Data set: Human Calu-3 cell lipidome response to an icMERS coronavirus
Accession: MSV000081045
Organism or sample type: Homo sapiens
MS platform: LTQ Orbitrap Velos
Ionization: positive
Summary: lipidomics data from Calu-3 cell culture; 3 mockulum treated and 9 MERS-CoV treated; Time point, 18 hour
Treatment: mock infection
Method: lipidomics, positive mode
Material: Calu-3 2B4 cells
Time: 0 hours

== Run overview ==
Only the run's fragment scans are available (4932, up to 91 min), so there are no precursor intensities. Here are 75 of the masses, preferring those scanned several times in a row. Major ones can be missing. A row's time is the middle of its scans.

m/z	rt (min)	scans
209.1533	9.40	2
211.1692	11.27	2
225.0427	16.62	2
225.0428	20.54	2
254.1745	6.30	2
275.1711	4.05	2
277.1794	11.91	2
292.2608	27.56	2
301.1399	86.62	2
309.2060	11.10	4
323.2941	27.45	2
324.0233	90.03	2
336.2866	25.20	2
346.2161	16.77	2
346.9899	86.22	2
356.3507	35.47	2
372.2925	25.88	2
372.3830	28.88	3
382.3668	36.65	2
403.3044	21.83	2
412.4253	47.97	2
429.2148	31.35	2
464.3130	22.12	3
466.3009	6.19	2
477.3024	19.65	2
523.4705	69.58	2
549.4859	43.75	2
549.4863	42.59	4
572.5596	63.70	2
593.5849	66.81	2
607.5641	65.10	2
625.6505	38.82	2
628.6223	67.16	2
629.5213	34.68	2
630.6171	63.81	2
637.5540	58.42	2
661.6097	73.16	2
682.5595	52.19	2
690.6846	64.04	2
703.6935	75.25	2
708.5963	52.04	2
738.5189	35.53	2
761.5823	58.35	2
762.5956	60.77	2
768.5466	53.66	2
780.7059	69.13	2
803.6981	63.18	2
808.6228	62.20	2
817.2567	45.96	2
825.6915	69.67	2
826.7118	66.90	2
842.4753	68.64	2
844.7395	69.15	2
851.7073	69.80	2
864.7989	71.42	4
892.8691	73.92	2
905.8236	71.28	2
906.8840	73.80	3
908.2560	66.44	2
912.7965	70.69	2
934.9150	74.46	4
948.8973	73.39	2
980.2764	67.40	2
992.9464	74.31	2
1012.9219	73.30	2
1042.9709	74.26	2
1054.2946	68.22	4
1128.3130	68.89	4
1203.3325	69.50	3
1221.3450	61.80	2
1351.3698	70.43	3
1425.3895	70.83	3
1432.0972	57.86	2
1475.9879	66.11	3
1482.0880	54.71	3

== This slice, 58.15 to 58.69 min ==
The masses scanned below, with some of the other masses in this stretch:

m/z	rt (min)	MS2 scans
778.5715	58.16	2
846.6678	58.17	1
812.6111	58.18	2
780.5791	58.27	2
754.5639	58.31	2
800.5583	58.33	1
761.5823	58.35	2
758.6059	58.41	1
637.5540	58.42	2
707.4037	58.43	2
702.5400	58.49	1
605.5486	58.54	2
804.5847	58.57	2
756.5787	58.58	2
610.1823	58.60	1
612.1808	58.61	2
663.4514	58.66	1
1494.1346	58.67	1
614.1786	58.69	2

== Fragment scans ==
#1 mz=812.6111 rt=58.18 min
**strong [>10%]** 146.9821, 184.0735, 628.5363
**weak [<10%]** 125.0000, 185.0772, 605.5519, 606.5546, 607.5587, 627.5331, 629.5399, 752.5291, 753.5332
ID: C46H87NO8P+; most likely C46H86NO8P as [M+H]+. No structure assigned.
Fragment ions:
  184.0735 C5H15NO4P+

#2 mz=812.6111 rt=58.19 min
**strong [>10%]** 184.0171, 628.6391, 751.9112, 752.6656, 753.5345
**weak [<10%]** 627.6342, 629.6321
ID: Composition C46H87NO8P+; not identified further. This scan alone may not settle the call. Much of the strong signal is not assigned to this ion.

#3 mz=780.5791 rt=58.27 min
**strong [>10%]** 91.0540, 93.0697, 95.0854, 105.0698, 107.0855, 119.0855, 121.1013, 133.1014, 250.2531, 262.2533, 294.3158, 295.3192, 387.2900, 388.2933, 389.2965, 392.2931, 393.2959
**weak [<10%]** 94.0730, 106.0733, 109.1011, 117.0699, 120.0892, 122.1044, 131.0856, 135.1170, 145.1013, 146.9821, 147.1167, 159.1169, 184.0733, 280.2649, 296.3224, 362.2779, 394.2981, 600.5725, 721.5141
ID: Tentative composition C45H81NO7P+. What was isolated is the M+2 isotope of that ion.

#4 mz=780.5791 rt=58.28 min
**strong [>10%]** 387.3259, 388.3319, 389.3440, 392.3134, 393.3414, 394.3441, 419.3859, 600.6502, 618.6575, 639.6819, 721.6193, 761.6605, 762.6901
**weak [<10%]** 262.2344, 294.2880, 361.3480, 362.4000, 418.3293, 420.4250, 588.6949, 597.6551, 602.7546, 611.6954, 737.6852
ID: Tentative composition C45H81NO7P+. What was isolated is the M+2 isotope of that ion.

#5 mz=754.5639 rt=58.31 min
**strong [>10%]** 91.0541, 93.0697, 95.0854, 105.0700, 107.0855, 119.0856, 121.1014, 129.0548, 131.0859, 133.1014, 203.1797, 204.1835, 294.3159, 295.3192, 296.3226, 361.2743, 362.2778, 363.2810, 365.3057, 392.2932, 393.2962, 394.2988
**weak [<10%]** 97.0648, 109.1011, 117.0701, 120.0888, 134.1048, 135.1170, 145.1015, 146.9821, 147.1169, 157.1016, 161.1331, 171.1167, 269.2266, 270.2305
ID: Small ions: 171.1167 C13H15+, 161.1331 C12H17+, 157.1016 C12H13+, 147.1169 C11H15+, 145.1015 C11H13+, 135.1170 C10H15+, 133.1014 C10H13+, 131.0859 C10H11+, 121.1014 C9H13+, 119.0856 C9H11+, 117.0701 C9H9+, 109.1011 C8H13+, 107.0855 C8H11+, 105.0700 C8H9+, 95.0854 C7H11+, 93.0697 C7H9+, 91.0541 C7H7+. No formula scored well. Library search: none.

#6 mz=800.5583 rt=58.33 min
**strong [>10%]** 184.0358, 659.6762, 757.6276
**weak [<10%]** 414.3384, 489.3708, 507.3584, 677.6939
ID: Tentative composition C45H80NNaO7P+. This scan alone may not settle the call. Much of the strong signal is not assigned to this ion.

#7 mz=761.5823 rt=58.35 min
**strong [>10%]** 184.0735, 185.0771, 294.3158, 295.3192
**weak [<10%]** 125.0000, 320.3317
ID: Tentative composition C42H83NO8P+. What was isolated is the M+1 isotope of that ion.

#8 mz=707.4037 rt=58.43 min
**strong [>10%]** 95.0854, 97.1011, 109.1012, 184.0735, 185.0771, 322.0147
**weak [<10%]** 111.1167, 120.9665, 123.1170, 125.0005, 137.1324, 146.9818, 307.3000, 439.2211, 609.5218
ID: Small ions: 123.1170 C9H15+, 111.1167 C8H15+, 109.1012 C8H13+, 97.1011 C7H13+, 95.0854 C7H11+. No formula scored well. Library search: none.

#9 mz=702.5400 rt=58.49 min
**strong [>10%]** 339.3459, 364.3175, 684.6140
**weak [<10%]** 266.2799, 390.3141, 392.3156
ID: Tentative composition C39H77NO7P+. This scan alone may not settle the call.

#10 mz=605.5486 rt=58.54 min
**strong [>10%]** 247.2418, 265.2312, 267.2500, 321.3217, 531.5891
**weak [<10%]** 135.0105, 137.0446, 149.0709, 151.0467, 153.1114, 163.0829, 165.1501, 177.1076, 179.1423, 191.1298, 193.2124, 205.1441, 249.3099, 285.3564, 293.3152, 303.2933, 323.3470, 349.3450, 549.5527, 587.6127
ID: Tentative composition C39H73O4+. Much of the strong signal is not assigned to this ion.

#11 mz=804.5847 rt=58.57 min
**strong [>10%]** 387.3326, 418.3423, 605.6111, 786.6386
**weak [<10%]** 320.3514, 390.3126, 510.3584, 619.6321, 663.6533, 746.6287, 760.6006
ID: Composition C47H83NO7P+; not identified further. This scan alone may not settle the call.
Fragment ions:
  418.3423 C27H46O3+•
  760.6006 C46H83NO5P+ (CO2 lost)

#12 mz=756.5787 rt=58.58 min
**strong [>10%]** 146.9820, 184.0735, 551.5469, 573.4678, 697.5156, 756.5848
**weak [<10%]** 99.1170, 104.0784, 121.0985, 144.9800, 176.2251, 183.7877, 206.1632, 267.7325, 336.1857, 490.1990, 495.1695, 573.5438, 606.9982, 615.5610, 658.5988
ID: Tentative composition C43H81NO7P+. What was isolated is the M+2 isotope of that ion.

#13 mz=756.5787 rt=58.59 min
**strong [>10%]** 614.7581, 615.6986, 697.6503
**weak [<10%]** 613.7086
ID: Tentative composition C43H81NO7P+. What was isolated is the M+2 isotope of that ion.

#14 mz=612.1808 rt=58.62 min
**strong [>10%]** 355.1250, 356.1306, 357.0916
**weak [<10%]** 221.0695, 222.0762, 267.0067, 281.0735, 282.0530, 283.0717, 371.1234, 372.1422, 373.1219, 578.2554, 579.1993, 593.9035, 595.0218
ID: Reads as siloxane background ion. This scan alone may not settle the call.

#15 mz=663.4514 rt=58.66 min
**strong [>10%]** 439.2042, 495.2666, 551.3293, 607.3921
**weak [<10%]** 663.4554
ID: Likely Tris(2,4-di-tert-butylphenyl)phosphate, CC(C)(C)c1ccc(OP(=O)(Oc2ccc(C(C)(C)C)cc2C(C)(C)C)Oc2ccc(C(C)(C)C)cc2C(C)(C)C)c(C(C)(C)C)c1 or a close isomer (C42H63O4P, [M+H]+).
Ranked candidates for C42H63O4P [M+H]+:
  Tris(2,4-di-tert-butylphenyl)phosphate, CC(C)(C)c1ccc(OP(=O)(Oc2ccc(C(C)(C)C)cc2C(C)(C)C)Oc2ccc(C(C)(C)C)cc2C(C)(C)C)c(C(C)(C)C)c1: 0.40
  tris(3,5-ditert-butylphenyl) phosphate, CC(C)(C)c1cc(OP(=O)(Oc2cc(C(C)(C)C)cc(C(C)(C)C)c2)Oc2cc(C(C)(C)C)cc(C(C)(C)C)c2)cc(C(C)(C)C)c1: 0.04
  not listed: 0.56
Fragment ions:
  439.2042 C26H32O4P+
  495.2666 C30H40O4P+
  551.3293 C34H48O4P+
  607.3921 C38H56O4P+ (C4H8 lost)
  663.4554 C42H64O4P+ (precursor)

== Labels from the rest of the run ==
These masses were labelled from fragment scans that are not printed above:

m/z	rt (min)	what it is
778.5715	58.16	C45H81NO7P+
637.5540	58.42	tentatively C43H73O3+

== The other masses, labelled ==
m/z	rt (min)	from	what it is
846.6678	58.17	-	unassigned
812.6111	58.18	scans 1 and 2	probably C46H86NO8P [M+H]+
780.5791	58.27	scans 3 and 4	perhaps an isotope peak of C45H81NO7P+
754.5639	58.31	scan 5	unassigned
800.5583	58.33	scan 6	tentatively C45H80NNaO7P+ (the spectrum may be mixed)
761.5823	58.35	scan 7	perhaps an isotope peak of C42H83NO8P+
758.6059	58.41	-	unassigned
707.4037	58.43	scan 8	unassigned
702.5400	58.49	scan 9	tentatively C39H77NO7P+
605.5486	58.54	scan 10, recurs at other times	tentatively C39H73O4+ (the spectrum may be mixed) (perhaps background, or a peak's tail)
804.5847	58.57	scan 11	probably C47H83NO7P+
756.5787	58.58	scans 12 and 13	perhaps an isotope peak of C43H81NO7P+
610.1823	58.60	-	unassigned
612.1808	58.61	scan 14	probably a siloxane background ion
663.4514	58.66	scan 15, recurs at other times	likely Tris(2,4-di-tert-butylphenyl)phosphate or an isomer, C42H63O4P [M+H]+, usually a lab contaminant (perhaps background, or a peak's tail)
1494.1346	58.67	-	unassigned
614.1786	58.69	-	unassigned